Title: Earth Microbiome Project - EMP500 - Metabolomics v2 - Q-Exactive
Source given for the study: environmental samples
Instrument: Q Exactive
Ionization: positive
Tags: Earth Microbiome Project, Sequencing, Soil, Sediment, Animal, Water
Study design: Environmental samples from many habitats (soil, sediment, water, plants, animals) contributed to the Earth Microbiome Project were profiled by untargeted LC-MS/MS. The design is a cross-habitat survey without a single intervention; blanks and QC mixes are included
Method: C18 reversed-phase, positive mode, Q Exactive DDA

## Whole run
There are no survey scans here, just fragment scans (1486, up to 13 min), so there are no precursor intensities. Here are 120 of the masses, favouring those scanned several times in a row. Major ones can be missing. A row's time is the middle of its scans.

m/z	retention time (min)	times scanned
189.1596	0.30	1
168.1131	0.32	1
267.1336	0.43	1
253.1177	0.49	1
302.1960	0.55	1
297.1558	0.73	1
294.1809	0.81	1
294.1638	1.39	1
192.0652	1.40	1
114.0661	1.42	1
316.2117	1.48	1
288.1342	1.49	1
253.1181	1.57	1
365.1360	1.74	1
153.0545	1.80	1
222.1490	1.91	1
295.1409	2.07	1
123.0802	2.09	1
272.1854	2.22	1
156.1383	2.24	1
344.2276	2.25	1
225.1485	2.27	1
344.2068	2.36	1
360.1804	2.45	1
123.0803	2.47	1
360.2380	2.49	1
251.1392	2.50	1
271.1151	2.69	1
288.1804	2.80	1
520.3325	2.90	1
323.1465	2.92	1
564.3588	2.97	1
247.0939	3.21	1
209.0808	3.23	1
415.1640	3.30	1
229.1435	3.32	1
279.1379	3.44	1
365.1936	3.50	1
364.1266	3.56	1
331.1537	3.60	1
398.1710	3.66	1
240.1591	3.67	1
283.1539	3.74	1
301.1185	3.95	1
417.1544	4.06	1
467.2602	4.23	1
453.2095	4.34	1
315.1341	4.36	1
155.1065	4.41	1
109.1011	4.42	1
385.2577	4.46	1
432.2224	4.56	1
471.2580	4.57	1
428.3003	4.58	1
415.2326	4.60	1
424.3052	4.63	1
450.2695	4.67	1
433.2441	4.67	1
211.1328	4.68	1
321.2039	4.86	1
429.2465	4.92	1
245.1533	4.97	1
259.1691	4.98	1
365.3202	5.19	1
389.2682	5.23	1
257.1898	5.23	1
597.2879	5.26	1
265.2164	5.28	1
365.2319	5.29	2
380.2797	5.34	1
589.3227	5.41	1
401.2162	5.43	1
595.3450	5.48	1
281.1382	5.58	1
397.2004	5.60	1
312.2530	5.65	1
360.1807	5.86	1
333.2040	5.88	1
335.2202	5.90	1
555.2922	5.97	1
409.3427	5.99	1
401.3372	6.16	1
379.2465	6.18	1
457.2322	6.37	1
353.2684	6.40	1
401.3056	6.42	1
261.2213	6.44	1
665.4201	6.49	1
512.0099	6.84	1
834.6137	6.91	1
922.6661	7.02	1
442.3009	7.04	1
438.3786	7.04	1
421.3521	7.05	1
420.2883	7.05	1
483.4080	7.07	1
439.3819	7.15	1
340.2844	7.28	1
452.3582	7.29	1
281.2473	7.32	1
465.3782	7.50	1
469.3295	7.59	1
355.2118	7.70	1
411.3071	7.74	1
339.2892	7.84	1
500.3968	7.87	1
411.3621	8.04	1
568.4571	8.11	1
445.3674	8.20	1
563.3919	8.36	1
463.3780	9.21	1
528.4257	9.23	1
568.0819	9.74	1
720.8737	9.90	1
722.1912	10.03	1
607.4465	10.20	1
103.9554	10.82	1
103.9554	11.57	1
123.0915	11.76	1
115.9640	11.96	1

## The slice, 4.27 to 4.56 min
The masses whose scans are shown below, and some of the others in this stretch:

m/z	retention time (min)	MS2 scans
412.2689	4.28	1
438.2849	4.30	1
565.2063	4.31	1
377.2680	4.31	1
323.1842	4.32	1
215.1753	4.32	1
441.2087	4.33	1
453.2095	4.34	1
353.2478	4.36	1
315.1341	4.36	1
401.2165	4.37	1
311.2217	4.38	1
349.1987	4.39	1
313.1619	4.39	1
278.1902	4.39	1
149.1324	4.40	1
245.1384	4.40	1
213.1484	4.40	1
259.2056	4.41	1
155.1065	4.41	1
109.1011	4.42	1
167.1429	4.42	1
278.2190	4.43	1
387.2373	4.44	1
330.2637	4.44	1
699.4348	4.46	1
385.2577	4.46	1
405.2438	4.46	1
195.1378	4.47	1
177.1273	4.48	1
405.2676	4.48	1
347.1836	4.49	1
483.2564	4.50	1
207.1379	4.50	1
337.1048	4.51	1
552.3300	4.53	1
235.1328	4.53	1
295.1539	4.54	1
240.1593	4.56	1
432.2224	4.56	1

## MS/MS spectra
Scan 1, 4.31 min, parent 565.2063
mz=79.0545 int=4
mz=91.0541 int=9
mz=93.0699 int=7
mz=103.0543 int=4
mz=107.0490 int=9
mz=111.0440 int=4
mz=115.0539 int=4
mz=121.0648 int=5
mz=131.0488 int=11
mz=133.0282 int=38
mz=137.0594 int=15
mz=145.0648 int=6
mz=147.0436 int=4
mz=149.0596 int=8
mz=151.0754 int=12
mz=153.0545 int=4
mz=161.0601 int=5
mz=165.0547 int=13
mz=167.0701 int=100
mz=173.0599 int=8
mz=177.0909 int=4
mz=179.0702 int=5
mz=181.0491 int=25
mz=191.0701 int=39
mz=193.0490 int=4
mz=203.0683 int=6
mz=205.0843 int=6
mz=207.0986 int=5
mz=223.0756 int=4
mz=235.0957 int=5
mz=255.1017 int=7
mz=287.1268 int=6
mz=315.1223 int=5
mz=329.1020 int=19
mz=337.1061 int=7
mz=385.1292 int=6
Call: The ion is C31H33O10+.
Peak formulas, by exact mass:
- 79.0545 C6H7+
- 91.0541 C7H7+
- 93.0699 C7H9+
- 103.0543 C8H7+
- 107.0490 C7H7O+
- 111.0440 C6H7O2+
- 115.0539 C9H7+
- 121.0648 C8H9O+
- 131.0488 C9H7O+
- 133.0282 C8H5O2+
- 137.0594 C8H9O2+
- 145.0648 C10H9O+
- 147.0436 C9H7O2+
- 149.0596 C9H9O2+
- 151.0754 C9H11O2+
- 153.0545 C8H9O3+
- 161.0601 C10H9O2+
- 165.0547 C9H9O3+
- 167.0701 C9H11O3+
- 173.0599 C11H9O2+
- 177.0909 C11H13O2+
- 179.0702 C10H11O3+
- 181.0491 C9H9O4+
- 191.0701 C11H11O3+
- 193.0490 C10H9O4+
- 223.0756 C15H11O2+
- 235.0957 C13H15O4+
- 255.1017 C16H15O3+
- 287.1268 C17H19O4+
- 315.1223 C18H19O5+
- 329.1020 C18H17O6+
- 337.1061 C20H17O5+
- 385.1292 C21H21O7+

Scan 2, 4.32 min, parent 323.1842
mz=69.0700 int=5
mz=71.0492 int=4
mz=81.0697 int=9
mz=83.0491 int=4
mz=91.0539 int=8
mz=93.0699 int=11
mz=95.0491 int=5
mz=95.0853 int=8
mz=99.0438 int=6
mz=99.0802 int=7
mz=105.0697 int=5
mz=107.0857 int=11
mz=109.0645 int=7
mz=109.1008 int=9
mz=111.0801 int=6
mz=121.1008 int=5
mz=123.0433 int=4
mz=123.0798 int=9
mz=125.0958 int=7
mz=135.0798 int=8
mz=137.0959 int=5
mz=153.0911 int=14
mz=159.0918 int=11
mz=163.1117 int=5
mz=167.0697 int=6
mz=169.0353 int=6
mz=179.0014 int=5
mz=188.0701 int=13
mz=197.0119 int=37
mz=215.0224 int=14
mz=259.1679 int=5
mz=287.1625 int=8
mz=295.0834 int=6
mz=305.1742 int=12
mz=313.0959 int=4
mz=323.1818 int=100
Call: Mass differences fit H2O to 305.1742, 2 H2O to 287.1625, CH2O2 + H2O to 259.1679. By mass alone: 163.1117 C11H15O+, 159.0918 C10H11N2+, 153.0911 C9H13O2+, 137.0959 C9H13O+, 125.0958 C8H13O+, 121.1008 C9H13+, 111.0801 C7H11O+, 109.1008 C8H13+, 109.0645 C7H9O+, 107.0857 C8H11+, 105.0697 C8H9+, 99.0802 C6H11O+, 99.0438 C5H7O2+, 95.0853 C7H11+, 95.0491 C6H7O+, 93.0699 C7H9+, 91.0539 C7H7+, 83.0491 C5H7O+, 81.0697 C6H9+, 71.0492 C4H7O+, 69.0700 C5H9+. Often a marker: 159.0918 (tryptophan immonium), 91.0539 (benzyl or tropylium); isomers are possible. Formula: undetermined. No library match.

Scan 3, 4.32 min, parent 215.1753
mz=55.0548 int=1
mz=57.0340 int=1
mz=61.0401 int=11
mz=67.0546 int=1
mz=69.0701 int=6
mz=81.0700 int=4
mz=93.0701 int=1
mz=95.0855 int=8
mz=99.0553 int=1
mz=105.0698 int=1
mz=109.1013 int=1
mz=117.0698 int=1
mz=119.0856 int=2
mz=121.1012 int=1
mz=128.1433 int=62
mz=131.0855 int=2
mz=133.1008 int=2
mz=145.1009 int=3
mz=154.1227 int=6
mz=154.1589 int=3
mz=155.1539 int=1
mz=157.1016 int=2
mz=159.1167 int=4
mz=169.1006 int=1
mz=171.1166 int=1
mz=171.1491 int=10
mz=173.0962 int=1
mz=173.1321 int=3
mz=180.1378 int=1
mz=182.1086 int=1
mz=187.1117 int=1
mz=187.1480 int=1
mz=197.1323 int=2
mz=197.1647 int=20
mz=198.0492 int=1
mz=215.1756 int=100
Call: Ion formula probably C11H23N2O2+.
Peak formulas, by exact mass:
- 69.0701 C5H9+
- 81.0700 C6H9+
- 95.0855 C7H11+
- 128.1433 C8H18N+
- 154.1227 C9H16NO+
- 154.1589 C10H20N+
- 171.1491 C9H19N2O+
- 197.1647 C11H21N2O+
- 215.1756 C11H23N2O2+ (precursor)

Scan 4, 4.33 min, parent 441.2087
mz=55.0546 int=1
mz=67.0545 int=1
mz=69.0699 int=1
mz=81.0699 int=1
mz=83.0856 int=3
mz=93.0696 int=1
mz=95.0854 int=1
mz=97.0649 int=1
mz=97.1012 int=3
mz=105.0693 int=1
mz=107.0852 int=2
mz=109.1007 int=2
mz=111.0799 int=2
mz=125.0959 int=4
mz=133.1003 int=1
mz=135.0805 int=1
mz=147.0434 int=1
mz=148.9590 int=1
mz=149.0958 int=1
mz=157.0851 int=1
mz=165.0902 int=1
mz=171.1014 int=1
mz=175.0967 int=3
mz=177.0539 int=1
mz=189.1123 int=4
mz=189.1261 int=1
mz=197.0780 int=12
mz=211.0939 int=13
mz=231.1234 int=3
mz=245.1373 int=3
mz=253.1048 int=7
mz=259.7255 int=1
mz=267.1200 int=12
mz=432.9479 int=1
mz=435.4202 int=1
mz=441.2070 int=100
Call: Ion formula probably C20H34NaO9+.
Peak formulas, by exact mass:
- 55.0546 C4H7+
- 67.0545 C5H7+
- 69.0699 C5H9+
- 81.0699 C6H9+
- 83.0856 C6H11+
- 93.0696 C7H9+
- 95.0854 C7H11+
- 97.0649 C6H9O+
- 97.1012 C7H13+
- 105.0693 C8H9+
- 107.0852 C8H11+
- 109.1007 C8H13+
- 111.0799 C7H11O+
- 125.0959 C8H13O+
- 133.1003 C10H13+
- 135.0805 C9H11O+
- 147.0434 C9H7O2+
- 149.0958 C10H13O+
- 157.0851 C8H13O3+
- 165.0902 C10H13O2+
- 171.1014 C9H15O3+
- 175.0967 C8H15O4+
- 177.0539 C10H9O3+
- 189.1123 C9H17O4+
- 197.0780 C8H14NaO4+
- 211.0939 C9H16NaO4+
- 231.1234 C11H19O5+
- 245.1373 C12H21O5+
- 253.1048 C11H18NaO5+
- 267.1200 C12H20NaO5+
- 441.2070 C20H34NaO9+ (precursor)

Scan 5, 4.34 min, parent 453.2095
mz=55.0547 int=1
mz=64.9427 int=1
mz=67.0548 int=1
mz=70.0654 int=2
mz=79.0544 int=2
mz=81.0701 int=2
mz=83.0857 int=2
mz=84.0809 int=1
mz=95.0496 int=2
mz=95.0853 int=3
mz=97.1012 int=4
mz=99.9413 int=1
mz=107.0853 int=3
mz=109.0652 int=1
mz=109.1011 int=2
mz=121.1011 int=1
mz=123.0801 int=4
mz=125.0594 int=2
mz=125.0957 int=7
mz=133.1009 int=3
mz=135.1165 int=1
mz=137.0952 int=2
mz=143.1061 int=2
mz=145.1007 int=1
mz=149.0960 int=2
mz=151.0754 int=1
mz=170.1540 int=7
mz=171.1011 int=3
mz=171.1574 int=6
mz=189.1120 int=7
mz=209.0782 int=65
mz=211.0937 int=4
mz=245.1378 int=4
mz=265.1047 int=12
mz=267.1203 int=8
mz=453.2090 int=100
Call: Ion C21H34NaO9+, likely [M+Na]+ of C21H34O9; structure open.
Peak formulas, by exact mass:
- 95.0853 C7H11+
- 97.1012 C7H13+
- 107.0853 C8H11+
- 123.0801 C8H11O+
- 125.0957 C8H13O+
- 133.1009 C10H13+
- 189.1120 C9H17O4+
- 209.0782 C9H14NaO4+
- 211.0937 C9H16NaO4+
- 245.1378 C12H21O5+
- 265.1047 C12H18NaO5+
- 267.1203 C12H20NaO5+
- 453.2090 C21H34NaO9+ (precursor)

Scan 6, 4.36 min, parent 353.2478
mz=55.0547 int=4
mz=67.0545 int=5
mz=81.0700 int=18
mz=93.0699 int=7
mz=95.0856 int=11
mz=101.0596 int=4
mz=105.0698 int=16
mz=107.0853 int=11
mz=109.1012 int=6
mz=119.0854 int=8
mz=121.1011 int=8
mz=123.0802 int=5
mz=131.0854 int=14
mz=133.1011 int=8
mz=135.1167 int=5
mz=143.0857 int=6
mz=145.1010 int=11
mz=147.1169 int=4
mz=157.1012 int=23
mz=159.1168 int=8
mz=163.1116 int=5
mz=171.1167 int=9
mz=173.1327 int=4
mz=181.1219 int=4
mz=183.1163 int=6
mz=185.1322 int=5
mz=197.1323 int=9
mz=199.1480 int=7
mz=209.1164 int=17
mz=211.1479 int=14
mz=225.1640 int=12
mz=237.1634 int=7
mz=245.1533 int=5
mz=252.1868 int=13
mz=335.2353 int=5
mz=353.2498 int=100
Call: By mass alone: 173.1327 C13H17+, 171.1167 C13H15+, 163.1116 C11H15O+, 159.1168 C12H15+, 157.1012 C12H13+, 147.1169 C11H15+, 145.1010 C11H13+, 143.0857 C11H11+, 135.1167 C10H15+, 133.1011 C10H13+, 131.0854 C10H11+, 123.0802 C8H11O+, 121.1011 C9H13+, 119.0854 C9H11+, 109.1012 C8H13+, 107.0853 C8H11+, 105.0698 C8H9+, 101.0596 C5H9O2+, 95.0856 C7H11+, 93.0699 C7H9+, 81.0700 C6H9+, 67.0545 C5H7+. Formula: undetermined. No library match.

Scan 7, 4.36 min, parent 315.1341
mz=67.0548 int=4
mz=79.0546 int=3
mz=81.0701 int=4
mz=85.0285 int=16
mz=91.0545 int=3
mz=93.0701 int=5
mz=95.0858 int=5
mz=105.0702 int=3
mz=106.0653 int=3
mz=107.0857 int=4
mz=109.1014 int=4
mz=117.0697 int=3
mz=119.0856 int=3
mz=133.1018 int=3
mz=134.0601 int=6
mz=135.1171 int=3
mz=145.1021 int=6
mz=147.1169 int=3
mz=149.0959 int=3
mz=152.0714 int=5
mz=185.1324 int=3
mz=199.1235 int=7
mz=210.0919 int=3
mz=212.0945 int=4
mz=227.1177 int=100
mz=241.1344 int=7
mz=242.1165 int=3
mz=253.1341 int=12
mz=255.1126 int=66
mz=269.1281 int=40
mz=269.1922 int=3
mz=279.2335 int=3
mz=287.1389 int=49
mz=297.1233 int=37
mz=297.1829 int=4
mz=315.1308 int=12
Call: Ion C17H19N2O4+, likely [M+H]+ of C17H18N2O4; structure open.
Peak formulas, by exact mass:
- 81.0701 C6H9+
- 85.0285 C4H5O2+
- 93.0701 C7H9+
- 95.0858 C7H11+
- 109.1014 C8H13+
- 134.0601 C8H8NO+
- 145.1021 C11H13+
- 152.0714 C8H10NO2+
- 199.1235 C13H15N2+
- 227.1177 C14H15N2O+
- 241.1344 C15H17N2O+
- 253.1341 C16H17N2O+
- 255.1126 C15H15N2O2+
- 269.1281 C16H17N2O2+
- 287.1389 C16H19N2O3+
- 297.1233 C17H17N2O3+
- 315.1308 C17H19N2O4+ (precursor)
Ranked candidates for C17H18N2O4 [M+H]+:
- C=CC1=C(C)C(=O)NC1=Cc1[nH]c(C=O)c(CCC(=O)O)c1C (0.27)
- C=CC1=C(C)C(=Cc2[nH]c(C=O)c(CCC(=O)O)c2C)NC1=O (0.06)
- other (0.67)

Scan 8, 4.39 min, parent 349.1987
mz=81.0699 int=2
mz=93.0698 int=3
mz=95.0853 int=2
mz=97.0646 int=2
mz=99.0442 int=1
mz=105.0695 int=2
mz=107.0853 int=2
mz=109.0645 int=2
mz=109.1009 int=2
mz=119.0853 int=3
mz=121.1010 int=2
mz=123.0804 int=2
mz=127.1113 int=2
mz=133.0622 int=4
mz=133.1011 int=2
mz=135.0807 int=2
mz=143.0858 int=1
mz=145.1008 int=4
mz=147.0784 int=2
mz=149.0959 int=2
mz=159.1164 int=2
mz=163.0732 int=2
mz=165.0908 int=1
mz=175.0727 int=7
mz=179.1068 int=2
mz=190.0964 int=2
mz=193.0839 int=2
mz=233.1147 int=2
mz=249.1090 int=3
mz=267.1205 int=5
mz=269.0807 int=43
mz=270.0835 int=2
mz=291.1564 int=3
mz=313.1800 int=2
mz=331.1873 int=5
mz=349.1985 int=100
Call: Ion formula probably C18H30NaO5+. This scan alone may not settle the call.

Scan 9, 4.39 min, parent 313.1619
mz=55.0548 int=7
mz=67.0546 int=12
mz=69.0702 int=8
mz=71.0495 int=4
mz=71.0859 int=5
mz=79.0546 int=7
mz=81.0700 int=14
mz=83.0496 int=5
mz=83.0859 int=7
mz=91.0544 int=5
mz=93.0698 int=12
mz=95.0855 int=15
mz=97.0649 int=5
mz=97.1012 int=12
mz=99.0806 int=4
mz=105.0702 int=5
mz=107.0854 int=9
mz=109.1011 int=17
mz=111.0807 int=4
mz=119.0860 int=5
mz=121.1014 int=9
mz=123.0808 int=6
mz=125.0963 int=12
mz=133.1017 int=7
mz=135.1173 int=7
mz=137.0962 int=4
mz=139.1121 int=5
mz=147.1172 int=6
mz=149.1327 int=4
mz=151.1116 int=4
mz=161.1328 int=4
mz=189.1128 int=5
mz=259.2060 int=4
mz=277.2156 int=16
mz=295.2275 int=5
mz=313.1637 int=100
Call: Ion formula probably C14H26NaO6+. The call may need more than this one scan.
Peak formulas, by exact mass:
- 55.0548 C4H7+
- 67.0546 C5H7+
- 69.0702 C5H9+
- 71.0495 C4H7O+
- 71.0859 C5H11+
- 79.0546 C6H7+
- 81.0700 C6H9+
- 83.0496 C5H7O+
- 83.0859 C6H11+
- 91.0544 C7H7+
- 93.0698 C7H9+
- 95.0855 C7H11+
- 97.0649 C6H9O+
- 97.1012 C7H13+
- 99.0806 C6H11O+
- 105.0702 C8H9+
- 107.0854 C8H11+
- 109.1011 C8H13+
- 111.0807 C7H11O+
- 119.0860 C9H11+
- 121.1014 C9H13+
- 123.0808 C8H11O+
- 125.0963 C8H13O+
- 133.1017 C10H13+
- 135.1173 C10H15+
- 137.0962 C9H13O+
- 139.1121 C9H15O+
- 147.1172 C11H15+
- 149.1327 C11H17+
- 151.1116 C10H15O+
- 161.1328 C12H17+
- 189.1128 C9H17O4+
- 313.1637 C14H26NaO6+ (precursor)

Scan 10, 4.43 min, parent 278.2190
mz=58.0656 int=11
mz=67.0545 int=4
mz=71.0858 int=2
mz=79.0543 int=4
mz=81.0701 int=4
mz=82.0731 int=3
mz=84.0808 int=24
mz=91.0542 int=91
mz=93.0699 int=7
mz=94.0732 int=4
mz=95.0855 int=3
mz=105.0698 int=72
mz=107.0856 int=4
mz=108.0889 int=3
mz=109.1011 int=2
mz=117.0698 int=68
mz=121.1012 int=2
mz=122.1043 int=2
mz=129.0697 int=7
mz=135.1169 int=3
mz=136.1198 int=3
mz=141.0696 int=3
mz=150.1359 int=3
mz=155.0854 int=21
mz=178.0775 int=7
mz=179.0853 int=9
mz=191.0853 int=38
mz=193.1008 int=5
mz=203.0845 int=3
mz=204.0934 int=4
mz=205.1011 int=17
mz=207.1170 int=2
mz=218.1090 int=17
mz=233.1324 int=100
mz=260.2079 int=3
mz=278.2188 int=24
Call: By mass alone: 84.0808 C5H10N+, 58.0656 C3H8N+. Often a marker: 84.0808 (lysine or pipecolate immonium); isomers are possible. Formula: undetermined. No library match.

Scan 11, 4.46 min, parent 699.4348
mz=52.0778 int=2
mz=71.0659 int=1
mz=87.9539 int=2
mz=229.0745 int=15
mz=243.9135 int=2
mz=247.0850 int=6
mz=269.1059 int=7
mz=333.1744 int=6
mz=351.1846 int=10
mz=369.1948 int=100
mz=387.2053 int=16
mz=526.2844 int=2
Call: Formula candidates: C39H65NaO7P+, score 0.18. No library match.

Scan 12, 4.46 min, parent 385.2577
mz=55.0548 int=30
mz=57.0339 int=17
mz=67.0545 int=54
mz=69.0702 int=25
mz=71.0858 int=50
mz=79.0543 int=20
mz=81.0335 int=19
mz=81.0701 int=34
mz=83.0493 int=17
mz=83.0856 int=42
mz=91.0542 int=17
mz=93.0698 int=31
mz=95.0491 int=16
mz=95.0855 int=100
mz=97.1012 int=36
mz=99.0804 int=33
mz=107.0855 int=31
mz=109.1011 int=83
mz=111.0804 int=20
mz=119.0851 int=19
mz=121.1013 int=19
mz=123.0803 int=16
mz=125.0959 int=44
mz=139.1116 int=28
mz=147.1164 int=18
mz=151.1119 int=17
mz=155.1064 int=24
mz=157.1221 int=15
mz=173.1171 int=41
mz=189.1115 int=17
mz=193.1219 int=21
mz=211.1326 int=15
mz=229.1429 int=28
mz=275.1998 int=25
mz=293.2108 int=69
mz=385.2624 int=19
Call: Tentatively the lipid MG 18:3;O2 (C21H36O6, [M+H]+).
Peak formulas, by exact mass:
- 55.0548 C4H7+
- 57.0339 C3H5O+
- 67.0545 C5H7+
- 69.0702 C5H9+
- 71.0858 C5H11+
- 79.0543 C6H7+
- 81.0335 C5H5O+
- 81.0701 C6H9+
- 83.0493 C5H7O+
- 83.0856 C6H11+
- 91.0542 C7H7+
- 93.0698 C7H9+
- 95.0491 C6H7O+
- 95.0855 C7H11+
- 97.1012 C7H13+
- 99.0804 C6H11O+
- 107.0855 C8H11+
- 109.1011 C8H13+
- 111.0804 C7H11O+
- 119.0851 C9H11+
- 121.1013 C9H13+
- 123.0803 C8H11O+
- 125.0959 C8H13O+
- 139.1116 C9H15O+
- 147.1164 C11H15+
- 151.1119 C10H15O+
- 155.1064 C9H15O2+
- 157.1221 C9H17O2+
- 173.1171 C9H17O3+
- 189.1115 C9H17O4+
- 193.1219 C12H17O2+
- 211.1326 C12H19O3+
- 229.1429 C12H21O4+
- 275.1998 C18H27O2+
- 293.2108 C18H29O3+
- 385.2624 C21H37O6+ (precursor)

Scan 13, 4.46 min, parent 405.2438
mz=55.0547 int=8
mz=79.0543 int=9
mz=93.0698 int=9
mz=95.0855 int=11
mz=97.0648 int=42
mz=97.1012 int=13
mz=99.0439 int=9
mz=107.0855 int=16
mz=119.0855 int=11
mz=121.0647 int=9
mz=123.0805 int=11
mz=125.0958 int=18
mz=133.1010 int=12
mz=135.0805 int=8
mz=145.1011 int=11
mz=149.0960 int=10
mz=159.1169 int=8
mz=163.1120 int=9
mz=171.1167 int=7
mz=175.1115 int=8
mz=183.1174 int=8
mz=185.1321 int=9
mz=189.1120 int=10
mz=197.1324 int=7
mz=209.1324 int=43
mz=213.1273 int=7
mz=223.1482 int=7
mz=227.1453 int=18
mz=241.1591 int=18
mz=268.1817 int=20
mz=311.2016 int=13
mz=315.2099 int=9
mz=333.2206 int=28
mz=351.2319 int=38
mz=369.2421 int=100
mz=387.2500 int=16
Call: Ion C21H35F2O5+, likely [M+H]+ of C21H34F2O5; structure open. This scan alone may not settle the call.
Peak formulas, by exact mass:
- 55.0547 C4H7+
- 79.0543 C6H7+
- 93.0698 C7H9+
- 95.0855 C7H11+
- 97.0648 C6H9O+
- 97.1012 C7H13+
- 99.0439 C5H7O2+
- 107.0855 C8H11+
- 119.0855 C9H11+
- 121.0647 C8H9O+
- 123.0805 C8H11O+
- 125.0958 C8H13O+
- 133.1010 C10H13+
- 135.0805 C9H11O+
- 145.1011 C11H13+
- 149.0960 C10H13O+
- 159.1169 C12H15+
- 171.1167 C13H15+
- 175.1115 C12H15O+
- 185.1321 C14H17+
- 189.1120 C9H17O4+
- 197.1324 C15H17+
- 209.1324 C16H17+
- 213.1273 C15H17O+
- 223.1482 C14H20FO+
- 227.1453 C10H21F2O3+
- 241.1591 C14H22FO2+
- 268.1817 C19H24O+•
- 311.2016 C18H28FO3+
- 351.2319 C21H32FO3+
Ranked candidates for C21H34F2O5 [M+H]+:
- cobiprostone, CCC(C)CC(F)(F)C1(O)CCC2C(CC(=O)C2CCCCCCC(=O)O)O1 (0.29)
- other (0.71)

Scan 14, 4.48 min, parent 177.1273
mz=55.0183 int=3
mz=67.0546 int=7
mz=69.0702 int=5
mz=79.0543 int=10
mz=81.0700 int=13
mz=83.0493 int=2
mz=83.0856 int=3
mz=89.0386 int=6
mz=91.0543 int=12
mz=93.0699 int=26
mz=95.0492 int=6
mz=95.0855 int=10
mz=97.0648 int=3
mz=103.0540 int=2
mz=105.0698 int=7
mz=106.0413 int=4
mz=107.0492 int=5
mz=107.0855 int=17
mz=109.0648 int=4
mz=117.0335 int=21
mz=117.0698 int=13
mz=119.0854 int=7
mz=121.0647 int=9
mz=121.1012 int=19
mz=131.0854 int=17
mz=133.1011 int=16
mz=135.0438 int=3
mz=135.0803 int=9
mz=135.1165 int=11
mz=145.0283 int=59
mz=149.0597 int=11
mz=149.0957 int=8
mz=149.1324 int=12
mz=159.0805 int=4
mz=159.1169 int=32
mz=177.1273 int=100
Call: The ion is C12H17O+.
Peak formulas, by exact mass:
- 55.0183 C3H3O+
- 67.0546 C5H7+
- 69.0702 C5H9+
- 79.0543 C6H7+
- 81.0700 C6H9+
- 83.0856 C6H11+
- 89.0386 C7H5+
- 91.0543 C7H7+
- 93.0699 C7H9+
- 95.0492 C6H7O+
- 95.0855 C7H11+
- 97.0648 C6H9O+
- 105.0698 C8H9+
- 107.0492 C7H7O+
- 107.0855 C8H11+
- 109.0648 C7H9O+
- 117.0698 C9H9+
- 119.0854 C9H11+
- 121.0647 C8H9O+
- 121.1012 C9H13+
- 131.0854 C10H11+
- 133.1011 C10H13+
- 135.0803 C9H11O+
- 135.1165 C10H15+
- 149.0957 C10H13O+
- 149.1324 C11H17+
- 159.1169 C12H15+
- 177.1273 C12H17O+ (precursor)

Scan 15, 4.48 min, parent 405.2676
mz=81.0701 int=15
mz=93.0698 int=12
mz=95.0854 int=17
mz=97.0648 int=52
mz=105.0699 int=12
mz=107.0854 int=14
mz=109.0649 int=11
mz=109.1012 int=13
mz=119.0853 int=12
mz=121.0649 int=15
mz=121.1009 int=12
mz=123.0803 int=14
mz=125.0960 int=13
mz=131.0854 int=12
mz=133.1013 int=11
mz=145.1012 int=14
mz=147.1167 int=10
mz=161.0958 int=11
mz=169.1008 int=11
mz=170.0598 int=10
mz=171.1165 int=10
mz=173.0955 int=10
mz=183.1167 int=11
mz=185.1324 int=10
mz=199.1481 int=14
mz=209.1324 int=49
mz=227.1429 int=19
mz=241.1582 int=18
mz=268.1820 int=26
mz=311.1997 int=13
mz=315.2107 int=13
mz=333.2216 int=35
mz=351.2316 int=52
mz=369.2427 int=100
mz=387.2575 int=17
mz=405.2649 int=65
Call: Mass differences fit H2O to 387.2575. By mass alone: 173.0955 C12H13O+, 171.1165 C13H15+, 169.1008 C13H13+, 147.1167 C11H15+, 145.1012 C11H13+, 133.1013 C10H13+, 131.0854 C10H11+, 125.0960 C8H13O+, 123.0803 C8H11O+, 121.1009 C9H13+, 121.0649 C8H9O+, 119.0853 C9H11+, 109.1012 C8H13+, 109.0649 C7H9O+, 107.0854 C8H11+, 105.0699 C8H9+, 97.0648 C6H9O+, 95.0854 C7H11+, 93.0698 C7H9+, 81.0701 C6H9+. Formula: undetermined. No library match.

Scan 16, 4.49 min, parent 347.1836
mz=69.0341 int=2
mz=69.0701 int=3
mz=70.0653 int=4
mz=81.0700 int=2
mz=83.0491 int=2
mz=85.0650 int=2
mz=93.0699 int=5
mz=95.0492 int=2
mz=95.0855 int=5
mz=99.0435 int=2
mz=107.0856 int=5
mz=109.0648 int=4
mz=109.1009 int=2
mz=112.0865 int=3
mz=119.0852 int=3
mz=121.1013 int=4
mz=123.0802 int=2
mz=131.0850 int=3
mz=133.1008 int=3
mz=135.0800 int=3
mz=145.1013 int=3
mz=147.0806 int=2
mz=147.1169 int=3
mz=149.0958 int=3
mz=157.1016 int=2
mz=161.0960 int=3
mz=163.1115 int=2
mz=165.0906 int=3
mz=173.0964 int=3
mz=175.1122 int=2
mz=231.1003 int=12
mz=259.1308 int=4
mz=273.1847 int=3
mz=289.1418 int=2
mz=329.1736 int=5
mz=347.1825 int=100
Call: Mass differences fit H2O to 329.1736. By mass alone: 163.1115 C11H15O+, 157.1016 C12H13+, 149.0958 C10H13O+, 147.1169 C11H15+, 145.1013 C11H13+, 135.0800 C9H11O+, 133.1008 C10H13+, 131.0850 C10H11+, 123.0802 C8H11O+, 121.1013 C9H13+, 119.0852 C9H11+, 112.0865 C5H10N3+, 109.1009 C8H13+, 109.0648 C7H9O+, 107.0856 C8H11+, 95.0855 C7H11+, 95.0492 C6H7O+, 93.0699 C7H9+, 85.0650 C5H9O+, 83.0491 C5H7O+, 81.0700 C6H9+, 70.0653 C4H8N+, 69.0701 C5H9+. Often a marker: 70.0653 (proline immonium); isomers are possible. Formula: undetermined. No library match.

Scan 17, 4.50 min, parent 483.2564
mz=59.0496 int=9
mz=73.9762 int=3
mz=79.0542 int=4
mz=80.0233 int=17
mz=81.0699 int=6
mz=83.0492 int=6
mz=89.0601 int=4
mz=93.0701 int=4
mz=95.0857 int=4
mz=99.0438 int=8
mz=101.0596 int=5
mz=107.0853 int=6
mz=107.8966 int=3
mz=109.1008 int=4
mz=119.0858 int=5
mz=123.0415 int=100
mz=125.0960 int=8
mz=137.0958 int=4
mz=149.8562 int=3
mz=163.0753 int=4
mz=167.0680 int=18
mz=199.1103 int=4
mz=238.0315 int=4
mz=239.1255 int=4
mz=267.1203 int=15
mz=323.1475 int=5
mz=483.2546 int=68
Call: Ion formula probably C23H40NaO9+. Another ion of the same compound would help confirm this.
Peak formulas, by exact mass:
- 59.0496 C3H7O+
- 81.0699 C6H9+
- 83.0492 C5H7O+
- 89.0601 C4H9O2+
- 93.0701 C7H9+
- 99.0438 C5H7O2+
- 101.0596 C5H9O2+
- 107.0853 C8H11+
- 109.1008 C8H13+
- 119.0858 C9H11+
- 123.0415 C5H8NaO2+
- 125.0960 C8H13O+
- 163.0753 C10H11O2+
- 167.0680 C7H12NaO3+
- 267.1203 C12H20NaO5+
- 483.2546 C23H40NaO9+ (precursor)

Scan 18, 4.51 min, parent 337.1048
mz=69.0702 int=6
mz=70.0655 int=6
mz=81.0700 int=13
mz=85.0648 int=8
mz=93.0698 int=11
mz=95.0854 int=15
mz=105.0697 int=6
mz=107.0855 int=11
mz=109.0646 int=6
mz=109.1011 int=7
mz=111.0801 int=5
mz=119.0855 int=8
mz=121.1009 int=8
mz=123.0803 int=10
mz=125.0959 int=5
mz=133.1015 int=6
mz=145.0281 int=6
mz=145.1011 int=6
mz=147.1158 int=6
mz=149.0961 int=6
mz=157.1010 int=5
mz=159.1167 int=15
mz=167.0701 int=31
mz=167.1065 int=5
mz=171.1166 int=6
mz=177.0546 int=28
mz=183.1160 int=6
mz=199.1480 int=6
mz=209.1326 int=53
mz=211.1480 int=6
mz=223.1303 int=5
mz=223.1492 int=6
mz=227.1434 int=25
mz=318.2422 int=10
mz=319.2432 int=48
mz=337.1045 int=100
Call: By mass alone: 171.1166 C13H15+, 159.1167 C12H15+, 157.1010 C12H13+, 149.0961 C10H13O+, 145.1011 C11H13+, 133.1015 C10H13+, 125.0959 C8H13O+, 123.0803 C8H11O+, 121.1009 C9H13+, 119.0855 C9H11+, 111.0801 C7H11O+, 109.1011 C8H13+, 109.0646 C7H9O+, 107.0855 C8H11+, 105.0697 C8H9+, 95.0854 C7H11+, 93.0698 C7H9+, 85.0648 C5H9O+, 81.0700 C6H9+, 70.0655 C4H8N+, 69.0702 C5H9+. Formula: undetermined. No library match.

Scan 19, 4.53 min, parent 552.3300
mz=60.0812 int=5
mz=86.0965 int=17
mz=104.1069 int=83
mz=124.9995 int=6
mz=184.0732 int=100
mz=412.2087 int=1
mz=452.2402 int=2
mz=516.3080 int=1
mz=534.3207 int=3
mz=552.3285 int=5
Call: Tentatively the lipid LPC 18:2;O2 (C26H50NO9P, [M+H]+).
Peak formulas, by exact mass:
- 60.0812 C3H10N+
- 86.0965 C5H12N+
- 104.1069 C5H14NO+
- 124.9995 C2H6O4P+
- 184.0732 C5H15NO4P+
- 552.3285 C26H51NO9P+ (precursor)

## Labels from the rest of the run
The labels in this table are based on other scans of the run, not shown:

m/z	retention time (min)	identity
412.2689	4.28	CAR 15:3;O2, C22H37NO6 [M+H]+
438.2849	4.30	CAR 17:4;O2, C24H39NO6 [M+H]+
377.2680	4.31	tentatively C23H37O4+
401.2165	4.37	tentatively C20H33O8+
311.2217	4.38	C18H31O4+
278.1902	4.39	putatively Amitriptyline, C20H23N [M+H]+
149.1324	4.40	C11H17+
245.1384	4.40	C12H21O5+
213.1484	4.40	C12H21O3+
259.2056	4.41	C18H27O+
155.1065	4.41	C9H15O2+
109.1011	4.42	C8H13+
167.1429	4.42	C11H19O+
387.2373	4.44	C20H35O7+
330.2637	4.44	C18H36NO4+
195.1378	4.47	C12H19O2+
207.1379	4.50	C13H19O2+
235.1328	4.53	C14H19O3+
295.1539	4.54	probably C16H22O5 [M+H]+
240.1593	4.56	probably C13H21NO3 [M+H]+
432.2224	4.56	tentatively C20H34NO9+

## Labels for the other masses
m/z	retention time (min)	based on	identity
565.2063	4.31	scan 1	C31H33O10+
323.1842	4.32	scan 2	unlabelled
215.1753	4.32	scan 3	tentatively C11H23N2O2+
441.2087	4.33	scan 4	tentatively C20H34NaO9+
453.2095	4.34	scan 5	probably C21H34O9 [M+Na]+
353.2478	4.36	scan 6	unlabelled
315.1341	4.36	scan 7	probably C17H18N2O4 [M+H]+
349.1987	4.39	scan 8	tentatively C18H30NaO5+
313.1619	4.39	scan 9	tentatively C14H26NaO6+
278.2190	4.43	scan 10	unlabelled
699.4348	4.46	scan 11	unlabelled
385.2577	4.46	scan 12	tentatively MG 18:3;O2, C21H36O6 [M+H]+
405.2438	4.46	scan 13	probably C21H34F2O5 [M+H]+
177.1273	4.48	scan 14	C12H17O+
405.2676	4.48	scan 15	unlabelled
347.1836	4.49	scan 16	unlabelled
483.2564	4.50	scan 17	tentatively C23H40NaO9+
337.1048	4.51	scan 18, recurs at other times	unlabelled (perhaps background, or a peak's tail)
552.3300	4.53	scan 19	tentatively LPC 18:2;O2, C26H50NO9P [M+H]+